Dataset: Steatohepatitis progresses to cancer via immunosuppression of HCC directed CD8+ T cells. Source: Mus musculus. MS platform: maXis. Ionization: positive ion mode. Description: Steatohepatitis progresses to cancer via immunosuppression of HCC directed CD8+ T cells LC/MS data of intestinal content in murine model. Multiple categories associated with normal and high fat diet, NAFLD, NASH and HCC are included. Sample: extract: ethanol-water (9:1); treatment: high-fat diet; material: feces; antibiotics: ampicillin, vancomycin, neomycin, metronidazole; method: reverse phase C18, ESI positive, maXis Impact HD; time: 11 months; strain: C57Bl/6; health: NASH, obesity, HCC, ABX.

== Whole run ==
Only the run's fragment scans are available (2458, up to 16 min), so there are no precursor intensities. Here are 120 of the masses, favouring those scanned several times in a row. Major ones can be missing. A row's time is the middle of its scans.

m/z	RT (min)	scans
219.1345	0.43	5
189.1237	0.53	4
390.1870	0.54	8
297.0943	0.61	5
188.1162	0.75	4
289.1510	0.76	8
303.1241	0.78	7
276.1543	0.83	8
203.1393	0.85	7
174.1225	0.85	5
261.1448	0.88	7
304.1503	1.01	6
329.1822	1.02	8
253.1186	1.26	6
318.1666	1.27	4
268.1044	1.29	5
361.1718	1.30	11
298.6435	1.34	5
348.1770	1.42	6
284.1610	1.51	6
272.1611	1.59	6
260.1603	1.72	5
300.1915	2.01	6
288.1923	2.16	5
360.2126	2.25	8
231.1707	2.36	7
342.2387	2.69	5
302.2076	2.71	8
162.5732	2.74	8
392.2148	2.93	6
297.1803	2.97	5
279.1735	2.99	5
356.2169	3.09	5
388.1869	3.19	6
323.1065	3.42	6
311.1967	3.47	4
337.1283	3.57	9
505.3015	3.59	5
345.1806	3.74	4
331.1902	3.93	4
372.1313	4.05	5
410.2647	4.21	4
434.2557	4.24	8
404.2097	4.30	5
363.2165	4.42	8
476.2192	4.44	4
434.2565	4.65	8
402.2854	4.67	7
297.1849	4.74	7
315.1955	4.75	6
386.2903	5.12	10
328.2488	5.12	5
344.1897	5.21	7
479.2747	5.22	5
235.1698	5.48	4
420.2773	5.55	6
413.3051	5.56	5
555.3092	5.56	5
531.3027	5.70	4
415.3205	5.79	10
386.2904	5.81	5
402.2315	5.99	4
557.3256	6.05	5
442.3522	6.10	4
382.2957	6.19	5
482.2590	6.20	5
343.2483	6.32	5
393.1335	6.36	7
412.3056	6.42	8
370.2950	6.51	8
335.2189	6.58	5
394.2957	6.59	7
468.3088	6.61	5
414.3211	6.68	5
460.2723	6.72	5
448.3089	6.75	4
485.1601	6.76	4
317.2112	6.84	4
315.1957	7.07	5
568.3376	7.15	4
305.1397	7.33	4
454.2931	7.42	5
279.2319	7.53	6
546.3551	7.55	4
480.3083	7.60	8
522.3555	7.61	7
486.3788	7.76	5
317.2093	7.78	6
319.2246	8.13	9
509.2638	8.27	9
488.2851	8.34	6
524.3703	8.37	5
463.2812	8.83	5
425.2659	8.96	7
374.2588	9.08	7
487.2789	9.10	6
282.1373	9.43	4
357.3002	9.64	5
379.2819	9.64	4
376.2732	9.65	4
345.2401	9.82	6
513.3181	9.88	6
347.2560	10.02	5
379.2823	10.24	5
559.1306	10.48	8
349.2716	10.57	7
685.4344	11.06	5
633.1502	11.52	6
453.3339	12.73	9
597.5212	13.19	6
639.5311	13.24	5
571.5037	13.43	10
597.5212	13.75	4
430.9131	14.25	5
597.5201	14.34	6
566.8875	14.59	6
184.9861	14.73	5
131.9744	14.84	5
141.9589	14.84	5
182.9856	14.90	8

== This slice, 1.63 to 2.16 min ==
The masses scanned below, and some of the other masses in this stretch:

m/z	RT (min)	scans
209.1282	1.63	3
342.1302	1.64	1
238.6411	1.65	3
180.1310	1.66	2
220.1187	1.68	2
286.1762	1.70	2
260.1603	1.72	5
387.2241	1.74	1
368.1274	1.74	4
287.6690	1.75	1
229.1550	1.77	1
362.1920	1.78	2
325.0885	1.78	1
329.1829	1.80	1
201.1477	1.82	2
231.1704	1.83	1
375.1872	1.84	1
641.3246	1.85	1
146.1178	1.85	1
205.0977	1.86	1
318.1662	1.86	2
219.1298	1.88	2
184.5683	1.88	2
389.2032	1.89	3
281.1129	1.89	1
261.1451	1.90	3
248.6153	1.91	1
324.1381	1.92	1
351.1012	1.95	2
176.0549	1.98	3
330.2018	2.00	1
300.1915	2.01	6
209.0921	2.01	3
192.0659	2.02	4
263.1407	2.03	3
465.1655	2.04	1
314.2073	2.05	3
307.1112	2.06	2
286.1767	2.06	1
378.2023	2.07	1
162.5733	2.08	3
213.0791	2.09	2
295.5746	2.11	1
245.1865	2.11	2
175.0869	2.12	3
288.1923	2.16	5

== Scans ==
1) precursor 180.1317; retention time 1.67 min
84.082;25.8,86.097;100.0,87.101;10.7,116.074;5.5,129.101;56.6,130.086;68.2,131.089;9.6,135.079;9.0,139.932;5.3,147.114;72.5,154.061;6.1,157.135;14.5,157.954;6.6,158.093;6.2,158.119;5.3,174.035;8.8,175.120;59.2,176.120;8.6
Unassigned.

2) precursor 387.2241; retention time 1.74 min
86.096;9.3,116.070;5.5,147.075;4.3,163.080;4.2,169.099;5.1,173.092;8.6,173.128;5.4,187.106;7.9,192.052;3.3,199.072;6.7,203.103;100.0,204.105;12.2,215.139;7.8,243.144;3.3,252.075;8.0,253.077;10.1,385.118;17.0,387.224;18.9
C17H31N4O6+; most likely C17H30N4O6 as [M+H]+. No structure assigned.
Ranked candidates for C17H30N4O6 [M+H]+: 0.07 CC(C)CC(N)C(=O)NC(C)C(=O)N1CCCC1C(=O)NC(CO)C(=O)O (in silico); 0.05 CCC(C)C(N)C(=O)NC(C)C(=O)N1CCCC1C(=O)NC(CO)C(=O)O (in silico); 0.88 none of these
Annotated peaks: 86.096 C5H12N+; 116.070 C5H10NO2+; 147.075 C5H11N2O3+; 169.099 C8H13N2O2+; 173.092 C7H13N2O3+; 173.128 C8H17N2O2+; 199.072 C8H11N2O4+ loss of C9H20N2O2; 203.103 C8H15N2O4+ loss of C9H16N2O2; 215.139 C10H19N2O3+ loss of C7H12N2O3; 387.224 C17H31N4O6+ (precursor)

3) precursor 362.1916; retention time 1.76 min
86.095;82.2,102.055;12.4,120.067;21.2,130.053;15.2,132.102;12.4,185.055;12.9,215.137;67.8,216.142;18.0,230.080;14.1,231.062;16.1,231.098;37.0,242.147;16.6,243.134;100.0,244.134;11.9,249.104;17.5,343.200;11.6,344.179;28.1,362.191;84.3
C15H28N3O7+; most likely C15H27N3O7 as [M+H]+. No structure assigned.
Annotated peaks: 86.095 C5H12N+; 102.055 C4H8NO2+; 120.067 C4H10NO3+; 132.102 C6H14NO2+; 185.055 C7H9N2O4+ loss of C8H19NO3; 231.062 C8H11N2O6+ loss of C7H17NO; 231.098 C9H15N2O5+ loss of C6H13NO2; 243.134 C11H19N2O4+ loss of C4H9NO3; 344.179 C15H26N3O6+ loss of H2O; 362.191 C15H28N3O7+ (precursor)

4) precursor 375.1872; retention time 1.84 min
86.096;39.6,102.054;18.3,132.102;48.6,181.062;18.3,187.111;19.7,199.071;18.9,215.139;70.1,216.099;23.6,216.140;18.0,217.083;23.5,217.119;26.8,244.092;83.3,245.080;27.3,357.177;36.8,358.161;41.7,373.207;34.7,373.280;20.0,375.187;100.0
C15H27N4O7+; most likely C15H26N4O7 as [M+H]+. No structure assigned.
Annotated peaks: 86.096 C5H12N+; 132.102 C6H14NO2+; 181.062 C8H9N2O3+ loss of C7H18N2O4; 187.111 C13H15O+; 199.071 C8H11N2O4+ loss of C7H16N2O3; 215.139 C10H19N2O3+ loss of C5H8N2O4; 216.099 C8H14N3O4+ loss of C7H13NO3; 217.083 C8H13N2O5+ loss of C7H14N2O2; 217.119 C9H17N2O4+ loss of C6H10N2O3; 244.092 C9H14N3O5+ loss of C6H13NO2; 357.177 C15H25N4O6+ loss of H2O; 358.161 C15H24N3O7+ loss of NH3; 375.187 C15H27N4O7+ (precursor)

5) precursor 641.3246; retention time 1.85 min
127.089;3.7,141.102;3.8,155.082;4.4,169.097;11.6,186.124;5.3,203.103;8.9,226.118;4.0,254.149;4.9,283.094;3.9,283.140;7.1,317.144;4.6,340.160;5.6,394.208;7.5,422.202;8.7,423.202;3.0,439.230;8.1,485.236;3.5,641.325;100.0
C27H45N8O10+; most likely C27H44N8O10 as [M+H]+. No structure assigned.
Annotated peaks: 141.102 C7H13N2O+; 155.082 C7H11N2O2+; 169.097 C8H13N2O2+; 186.124 C8H16N3O2+; 226.118 C10H16N3O3+; 641.325 C27H45N8O10+ (precursor)

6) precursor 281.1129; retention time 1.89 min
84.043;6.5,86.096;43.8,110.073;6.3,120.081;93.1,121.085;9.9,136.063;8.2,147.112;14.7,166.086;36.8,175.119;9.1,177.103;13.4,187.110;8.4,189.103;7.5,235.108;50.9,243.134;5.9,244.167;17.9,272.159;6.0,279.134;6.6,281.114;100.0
C13H17N2O5+; most likely C13H16N2O5 as [M+H]+. No structure assigned.
Ranked candidates for C13H16N2O5 [M+H]+: 0.07 H-phe-asp-oh, NC(Cc1ccccc1)C(=O)NC(CC(=O)O)C(=O)O; 0.06 beta-aspartyl-phenylalanine, NC(CC(=O)NC(Cc1ccccc1)C(=O)O)C(=O)O; 0.05 Asp-Phe, NC(CC(=O)O)C(=O)NC(Cc1ccccc1)C(=O)O; 0.82 none of these
Annotated peaks: 84.043 C4H6NO+ loss of C9H11NO4; 86.096 C5H12N+ loss of C8H5NO5; 120.081 C8H10N+ loss of C5H7NO5; 166.086 C9H12NO2+ loss of C4H5NO3; 177.103 C10H13N2O+ loss of C3H4O4; 189.103 C11H13N2O+ loss of C2H4O4; 235.108 C12H15N2O3+ loss of CH2O2; 281.114 C13H17N2O5+ (precursor)

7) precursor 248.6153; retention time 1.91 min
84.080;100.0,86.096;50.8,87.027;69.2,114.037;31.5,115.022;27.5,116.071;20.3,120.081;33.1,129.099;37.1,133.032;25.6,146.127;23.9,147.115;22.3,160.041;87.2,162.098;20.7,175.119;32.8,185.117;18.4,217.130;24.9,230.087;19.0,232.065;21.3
Unknown.

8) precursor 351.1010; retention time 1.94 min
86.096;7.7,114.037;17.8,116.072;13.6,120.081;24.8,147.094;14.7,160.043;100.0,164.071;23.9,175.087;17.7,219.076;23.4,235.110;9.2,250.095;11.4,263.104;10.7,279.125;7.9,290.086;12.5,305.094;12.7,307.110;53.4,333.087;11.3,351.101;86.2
C16H19N2O5S+; most likely C16H18N2O5S as [M+H]+. No structure assigned.
Ranked candidates for C16H18N2O5S [M+H]+: 0.08 penicillin v, CC1(C)SC2C(NC(=O)COc3ccccc3)C(=O)N2C1C(=O)O; 0.06 Penicillin X, CC1(C)SC2C(NC(=O)Cc3ccc(O)cc3)C(=O)N2C1C(=O)O; 0.03 CC1CSC2C(NC(=O)C(O)c3ccccc3)C(=O)N2C1C(=O)O; 0.83 none of these
Annotated peaks: 86.096 C5H12N+; 114.037 C5H8NS+; 116.072 C5H10NO2+; 120.081 C8H10N+; 160.043 C6H10NO2S+ loss of C10H9NO3; 164.071 C9H10NO2+ loss of C7H9NO3S; 175.087 C10H11N2O+ loss of C6H8O4S; 219.076 C11H11N2O3+ loss of C5H8O2S; 235.110 C12H15N2O3+ loss of C4H4O2S; 279.125 C15H19O5+ loss of CN2S; 290.086 C15H16NO3S+ loss of CH3NO2; 305.094 C15H17N2O3S+ loss of CH2O2; 307.110 C15H19N2O3S+ loss of CO2; 351.101 C16H19N2O5S+ (precursor)

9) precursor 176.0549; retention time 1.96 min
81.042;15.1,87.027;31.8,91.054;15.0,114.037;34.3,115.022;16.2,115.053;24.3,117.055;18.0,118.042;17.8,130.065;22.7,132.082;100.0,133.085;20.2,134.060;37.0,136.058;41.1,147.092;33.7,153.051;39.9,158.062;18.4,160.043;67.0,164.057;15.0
Small ions: 117.055 C5H9O3+.

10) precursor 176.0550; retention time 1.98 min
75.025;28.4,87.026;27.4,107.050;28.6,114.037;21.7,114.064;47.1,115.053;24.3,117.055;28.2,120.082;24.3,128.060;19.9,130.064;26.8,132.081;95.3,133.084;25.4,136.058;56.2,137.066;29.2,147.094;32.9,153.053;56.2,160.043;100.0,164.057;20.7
No annotation.

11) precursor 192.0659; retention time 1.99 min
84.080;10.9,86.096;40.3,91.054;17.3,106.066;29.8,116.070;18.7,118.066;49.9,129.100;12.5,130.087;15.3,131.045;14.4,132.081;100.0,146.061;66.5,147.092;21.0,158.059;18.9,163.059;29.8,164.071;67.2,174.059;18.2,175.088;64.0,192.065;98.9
Tentative composition C10H10NO3+.
Annotated peaks: 91.054 C7H7+ loss of C3H3NO3; 106.066 C7H8N+ loss of C3H2O3; 118.066 C8H8N+ loss of C2H2O3; 146.061 C9H8NO+ loss of CH2O2; 164.071 C9H10NO2+ loss of CO; 192.065 C10H10NO3+ (precursor)

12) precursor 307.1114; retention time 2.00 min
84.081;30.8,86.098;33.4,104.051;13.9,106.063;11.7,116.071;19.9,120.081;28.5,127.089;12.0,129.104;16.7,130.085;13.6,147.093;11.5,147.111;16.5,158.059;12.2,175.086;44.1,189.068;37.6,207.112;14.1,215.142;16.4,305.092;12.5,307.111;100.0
Ranked ion formulas (unconfirmed): C15H19N2O3S+, score 0.86. If right, neutral C15H18N2O3S, [M+H]+. Assuming C15H19N2O3S+: peaks explained: 215.142 C15H19O+, 207.112 C11H15N2O2+, 175.086 C10H11N2O+, 158.059 C10H8NO+, 147.093 C9H11N2+, 130.085 C6H12NO2+, 129.104 C6H13N2O+, 120.081 C8H10N+, 116.071 C5H10NO2+, 86.098 C5H12N+, 84.081 C5H10N+.

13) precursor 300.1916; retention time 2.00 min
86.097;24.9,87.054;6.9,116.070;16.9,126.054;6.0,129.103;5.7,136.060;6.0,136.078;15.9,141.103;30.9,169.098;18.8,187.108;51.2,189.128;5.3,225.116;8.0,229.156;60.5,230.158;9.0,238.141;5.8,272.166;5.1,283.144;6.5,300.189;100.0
C14H26N3O4+; most likely C14H25N3O4 as [M+H]+. No structure assigned. A better scan would help confirm this.
Ranked candidates for C14H25N3O4 [M+H]+: 0.14 Leu-Ala-Pro, CC(C)CC(N)C(=O)NC(C)C(=O)N1CCCC1C(=O)O; 0.10 Ala-Leu-Pro, CC(C)CC(NC(=O)C(C)N)C(=O)N1CCCC1C(=O)O; 0.09 Ile-Ala-Pro, CCC(C)C(N)C(=O)NC(C)C(=O)N1CCCC1C(=O)O; 0.09 Ala-Ile-Pro, CCC(C)C(NC(=O)C(C)N)C(=O)N1CCCC1C(=O)O; 0.58 none of these
Annotated peaks: 86.097 C5H12N+; 87.054 C3H7N2O+; 116.070 C5H10NO2+ loss of C9H16N2O2; 126.054 C6H8NO2+ loss of C8H18N2O2; 129.103 C6H13N2O+ loss of C8H13NO3; 136.060 C4H10NO4+ loss of C10H16N2; 141.103 C7H13N2O+ loss of C7H13NO3; 169.098 C8H13N2O2+ loss of C6H13NO2; 187.108 C8H15N2O3+ loss of C6H11NO; 189.128 C13H17O+; 229.156 C11H21N2O3+ loss of C3H5NO; 300.189 C14H26N3O4+ (precursor)

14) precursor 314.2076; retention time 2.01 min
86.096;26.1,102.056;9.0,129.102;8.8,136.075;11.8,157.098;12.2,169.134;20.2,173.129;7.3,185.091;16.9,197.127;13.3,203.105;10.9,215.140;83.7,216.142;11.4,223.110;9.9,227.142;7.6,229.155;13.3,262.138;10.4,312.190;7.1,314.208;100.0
C15H28N3O4+; most likely C15H27N3O4 as [M+H]+. No structure assigned.
Annotated peaks: 86.096 C5H12N+; 102.056 C4H8NO2+; 129.102 C6H13N2O+ loss of C9H15NO3; 136.075 C8H10NO+ loss of C7H18N2O3; 157.098 C7H13N2O2+ loss of C8H15NO2; 169.134 C9H17N2O+ loss of C6H11NO3; 173.129 C8H17N2O2+ loss of C7H11NO2; 185.091 C8H13N2O3+ loss of C7H15NO; 197.127 C10H17N2O2+ loss of C5H11NO2; 203.105 C8H15N2O4+ loss of C7H13N; 215.140 C10H19N2O3+ loss of C5H9NO; 229.155 C11H21N2O3+ loss of C4H7NO; 314.208 C15H28N3O4+ (precursor)

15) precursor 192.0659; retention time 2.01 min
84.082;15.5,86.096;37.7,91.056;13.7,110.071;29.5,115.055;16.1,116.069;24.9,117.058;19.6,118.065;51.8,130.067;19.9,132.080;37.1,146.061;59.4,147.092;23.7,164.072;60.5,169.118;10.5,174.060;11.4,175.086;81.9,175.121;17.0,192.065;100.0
Tentative composition C10H10NO3+.

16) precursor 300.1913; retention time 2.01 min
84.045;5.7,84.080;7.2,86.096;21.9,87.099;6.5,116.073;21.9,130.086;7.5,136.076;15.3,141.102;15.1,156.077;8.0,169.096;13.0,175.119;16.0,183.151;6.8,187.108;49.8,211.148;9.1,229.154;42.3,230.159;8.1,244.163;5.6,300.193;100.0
C14H26N3O4+; most likely C14H25N3O4 as [M+H]+. No structure assigned.
Ranked candidates for C14H25N3O4 [M+H]+: 0.19 Leu-Ala-Pro, CC(C)CC(N)C(=O)NC(C)C(=O)N1CCCC1C(=O)O; 0.13 Ile-Ala-Pro, CCC(C)C(N)C(=O)NC(C)C(=O)N1CCCC1C(=O)O; 0.08 Leu-Pro-Ala, CC(C)CC(N)C(=O)N1CCCC1C(=O)NC(C)C(=O)O; 0.05 Ile-Pro-Ala, CCC(C)C(N)C(=O)N1CCCC1C(=O)NC(C)C(=O)O; 0.55 none of these
Annotated peaks: 84.045 C4H6NO+; 84.080 C5H10N+; 86.096 C5H12N+; 130.086 C6H12NO2+ loss of C8H14N2O2; 136.076 C8H10NO+ loss of C6H16N2O3; 141.102 C7H13N2O+ loss of C7H13NO3; 156.077 C6H10N3O2+ loss of C8H16O2; 169.096 C8H13N2O2+ loss of C6H13NO2; 183.151 C10H19N2O+ loss of C4H7NO3; 187.108 C8H15N2O3+ loss of C6H11NO; 229.154 C11H21N2O3+ loss of C3H5NO; 300.193 C14H26N3O4+ (precursor)

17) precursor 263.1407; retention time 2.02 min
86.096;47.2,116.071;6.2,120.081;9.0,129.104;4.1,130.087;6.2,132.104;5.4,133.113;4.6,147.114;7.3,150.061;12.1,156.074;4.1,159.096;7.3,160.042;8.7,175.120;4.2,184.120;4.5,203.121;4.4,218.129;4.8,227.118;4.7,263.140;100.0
C11H23N2O3S+; most likely C11H22N2O3S as [M+H]+. No structure assigned. A better scan would help confirm this.
Annotated peaks: 86.096 C5H12N+ loss of C6H11NO3S; 116.071 C5H10NO2+ loss of C6H13NOS; 120.081 C8H10N+; 129.104 C6H13N2O+ loss of C5H10O2S; 130.087 C6H12NO2+ loss of C5H11NOS; 132.104 C6H14NO2+ loss of C5H9NOS; 147.114 C6H15N2O2+ loss of C5H8OS; 159.096 C7H15N2S+ loss of C4H8O3; 160.042 C6H10NO2S+ loss of C5H13NO; 203.121 C9H19N2OS+ loss of C2H4O2; 263.140 C11H23N2O3S+ (precursor)

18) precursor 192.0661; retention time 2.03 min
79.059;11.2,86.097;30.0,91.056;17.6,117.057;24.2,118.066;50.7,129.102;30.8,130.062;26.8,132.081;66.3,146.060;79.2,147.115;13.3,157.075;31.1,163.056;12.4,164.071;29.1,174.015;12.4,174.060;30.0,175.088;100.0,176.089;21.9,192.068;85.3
Tentative composition C10H10NO3+.

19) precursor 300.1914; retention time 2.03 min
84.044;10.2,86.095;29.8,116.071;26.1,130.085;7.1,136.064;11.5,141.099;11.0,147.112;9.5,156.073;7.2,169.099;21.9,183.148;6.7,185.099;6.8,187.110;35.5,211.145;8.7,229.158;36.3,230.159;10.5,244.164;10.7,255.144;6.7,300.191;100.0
C14H26N3O4+; most likely C14H25N3O4 as [M+H]+. No structure assigned. A better scan would help confirm this.
Ranked candidates for C14H25N3O4 [M+H]+: 0.15 Leu-Ala-Pro, CC(C)CC(N)C(=O)NC(C)C(=O)N1CCCC1C(=O)O; 0.08 Ala-Leu-Pro, CC(C)CC(NC(=O)C(C)N)C(=O)N1CCCC1C(=O)O; 0.07 Ala-Ile-Pro, CCC(C)C(NC(=O)C(C)N)C(=O)N1CCCC1C(=O)O; 0.05 Ile-Ala-Pro, CCC(C)C(N)C(=O)NC(C)C(=O)N1CCCC1C(=O)O; 0.65 none of these
Annotated peaks: 84.044 C4H6NO+; 116.071 C5H10NO2+ loss of C9H16N2O2; 130.085 C6H12NO2+ loss of C8H14N2O2; 147.112 C6H15N2O2+ loss of C8H11NO2; 169.099 C8H13N2O2+ loss of C6H13NO2; 183.148 C10H19N2O+ loss of C4H7NO3; 187.110 C8H15N2O3+ loss of C6H11NO; 211.145 C11H19N2O2+ loss of C3H7NO2; 244.164 C11H22N3O3+ loss of C3H4O; 300.191 C14H26N3O4+ (precursor)

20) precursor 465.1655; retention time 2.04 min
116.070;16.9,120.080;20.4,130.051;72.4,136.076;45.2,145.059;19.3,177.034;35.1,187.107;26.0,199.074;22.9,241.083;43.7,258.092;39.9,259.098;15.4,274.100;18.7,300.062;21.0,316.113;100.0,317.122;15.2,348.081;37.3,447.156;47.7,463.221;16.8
Neutral losses: H2O to 447.156. Small ions: 145.059 C5H9N2O3+, 116.070 C5H10NO2+. Ranked ion formulas (unconfirmed): C25H25N2O7+, score 0.37.

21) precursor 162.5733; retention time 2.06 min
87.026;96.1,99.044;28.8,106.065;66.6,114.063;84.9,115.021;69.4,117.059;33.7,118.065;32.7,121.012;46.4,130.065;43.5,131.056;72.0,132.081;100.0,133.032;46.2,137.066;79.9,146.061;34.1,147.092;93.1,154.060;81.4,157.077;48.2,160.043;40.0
Unassigned.

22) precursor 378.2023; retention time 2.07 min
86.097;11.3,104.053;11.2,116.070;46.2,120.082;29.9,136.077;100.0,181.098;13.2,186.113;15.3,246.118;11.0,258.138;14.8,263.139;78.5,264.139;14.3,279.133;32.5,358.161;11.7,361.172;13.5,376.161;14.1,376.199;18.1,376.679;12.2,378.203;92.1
C19H28N3O5+; most likely C19H27N3O5 as [M+H]+. No structure assigned.
Ranked candidates for C19H27N3O5 [M+H]+: 0.13 Val-Tyr-Pro, CC(C)C(N)C(=O)NC(Cc1ccc(O)cc1)C(=O)N1CCCC1C(=O)O; 0.04 Tyr-Val-Pro, CC(C)C(NC(=O)C(N)Cc1ccc(O)cc1)C(=O)N1CCCC1C(=O)O; 0.83 none of these
Annotated peaks: 86.097 C5H12N+; 116.070 C5H10NO2+; 120.082 C8H10N+; 136.077 C8H10NO+; 181.098 C9H13N2O2+ loss of C10H15NO3; 186.113 C9H16NO3+ loss of C10H12N2O2; 263.139 C14H19N2O3+ loss of C5H9NO2; 264.139 C18H18NO+; 279.133 C14H19N2O4+ loss of C5H9NO

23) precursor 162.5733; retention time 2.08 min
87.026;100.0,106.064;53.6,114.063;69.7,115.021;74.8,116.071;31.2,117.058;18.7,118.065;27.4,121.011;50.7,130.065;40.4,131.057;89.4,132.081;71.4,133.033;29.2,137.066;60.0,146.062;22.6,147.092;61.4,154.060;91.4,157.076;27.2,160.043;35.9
Unknown.

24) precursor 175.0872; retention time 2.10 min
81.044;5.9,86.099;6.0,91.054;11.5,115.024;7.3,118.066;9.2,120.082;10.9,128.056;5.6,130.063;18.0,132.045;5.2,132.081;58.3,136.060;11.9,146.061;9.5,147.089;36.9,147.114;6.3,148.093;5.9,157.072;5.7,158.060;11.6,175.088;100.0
C10H11N2O+; most likely C10H10N2O as [M+H]+. No structure assigned. A better scan would help confirm this.
Ranked candidates for C10H10N2O [M+H]+: 0.08 edaravone, CC1=NN(c2ccccc2)C(=O)C1; 0.05 5-benzylidenepyrazolidin-3-one, O=C1CC(=Cc2ccccc2)NN1; 0.04 1,3-dihydro-5-methyl-2h-1,4-benzodiazepen-2-one, CC1=NCC(O)=Nc2ccccc21; 0.83 none of these
Annotated peaks: 81.044 C4H5N2+ loss of C6H6O; 91.054 C7H7+ loss of C3H4N2O; 118.066 C8H8N+ loss of C2H3NO; 120.082 C8H10N+ loss of C2HNO; 132.045 C8H6NO+ loss of C2H5N; 132.081 C9H10N+ loss of HNCO; 146.061 C9H8NO+ loss of CH3N; 158.060 C10H8NO+ loss of NH3; 175.088 C10H11N2O+ (precursor)

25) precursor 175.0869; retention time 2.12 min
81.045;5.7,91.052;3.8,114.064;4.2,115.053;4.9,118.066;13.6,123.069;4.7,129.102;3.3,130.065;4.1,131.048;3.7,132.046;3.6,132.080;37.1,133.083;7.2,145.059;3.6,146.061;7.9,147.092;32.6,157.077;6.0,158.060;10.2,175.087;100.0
The ion is C10H11N2O+.
Annotated peaks: 81.045 C4H5N2+ loss of C6H6O; 115.053 C9H7+ loss of CH4N2O; 118.066 C8H8N+ loss of C2H3NO; 130.065 C9H8N+ loss of CH3NO; 131.048 C9H7O+ loss of CH4N2; 132.046 C8H6NO+ loss of C2H5N; 132.080 C9H10N+ loss of HNCO; 146.061 C9H8NO+ loss of CH3N; 147.092 C9H11N2+ loss of CO; 157.077 C10H9N2+ loss of H2O; 158.060 C10H8NO+ loss of NH3; 175.087 C10H11N2O+ (precursor)

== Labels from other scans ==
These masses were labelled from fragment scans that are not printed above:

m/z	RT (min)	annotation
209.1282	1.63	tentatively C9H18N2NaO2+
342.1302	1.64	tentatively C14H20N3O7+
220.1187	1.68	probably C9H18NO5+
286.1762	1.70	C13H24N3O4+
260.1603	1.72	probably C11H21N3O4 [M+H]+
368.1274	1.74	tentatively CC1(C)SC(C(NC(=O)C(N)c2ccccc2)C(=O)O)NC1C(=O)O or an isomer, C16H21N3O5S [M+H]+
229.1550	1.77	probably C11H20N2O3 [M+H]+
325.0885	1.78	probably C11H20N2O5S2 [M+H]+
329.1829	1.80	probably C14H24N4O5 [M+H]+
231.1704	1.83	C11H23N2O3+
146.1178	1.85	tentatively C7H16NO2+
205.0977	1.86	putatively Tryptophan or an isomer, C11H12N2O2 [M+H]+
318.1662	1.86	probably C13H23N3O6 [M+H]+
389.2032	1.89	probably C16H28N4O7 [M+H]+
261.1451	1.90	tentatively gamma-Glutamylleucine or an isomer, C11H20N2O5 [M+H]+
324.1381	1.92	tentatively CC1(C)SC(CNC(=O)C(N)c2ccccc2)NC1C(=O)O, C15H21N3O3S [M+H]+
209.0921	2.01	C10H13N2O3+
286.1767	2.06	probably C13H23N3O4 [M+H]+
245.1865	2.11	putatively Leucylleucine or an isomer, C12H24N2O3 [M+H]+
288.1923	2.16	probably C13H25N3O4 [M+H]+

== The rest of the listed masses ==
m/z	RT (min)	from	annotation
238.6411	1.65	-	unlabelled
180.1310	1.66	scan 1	unlabelled
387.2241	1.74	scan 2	probably C17H30N4O6 [M+H]+
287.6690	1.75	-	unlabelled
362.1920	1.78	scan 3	probably C15H27N3O7 [M+H]+
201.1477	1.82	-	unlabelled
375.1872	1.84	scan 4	probably C15H26N4O7 [M+H]+
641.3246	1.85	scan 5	probably C27H44N8O10 [M+H]+
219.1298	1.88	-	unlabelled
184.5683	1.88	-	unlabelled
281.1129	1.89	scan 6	probably C13H16N2O5 [M+H]+
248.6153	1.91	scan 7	unlabelled
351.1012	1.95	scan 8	probably C16H18N2O5S [M+H]+
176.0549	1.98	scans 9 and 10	unlabelled
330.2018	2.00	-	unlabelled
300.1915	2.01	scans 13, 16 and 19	probably C14H25N3O4 [M+H]+
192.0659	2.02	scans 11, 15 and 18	tentatively C10H10NO3+
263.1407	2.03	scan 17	probably C11H22N2O3S [M+H]+
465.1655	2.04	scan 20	unlabelled
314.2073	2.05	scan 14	probably C15H27N3O4 [M+H]+
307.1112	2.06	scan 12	unlabelled
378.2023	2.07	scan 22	probably C19H27N3O5 [M+H]+
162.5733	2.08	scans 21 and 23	unlabelled
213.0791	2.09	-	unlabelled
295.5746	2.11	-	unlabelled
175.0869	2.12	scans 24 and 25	probably C10H10N2O [M+H]+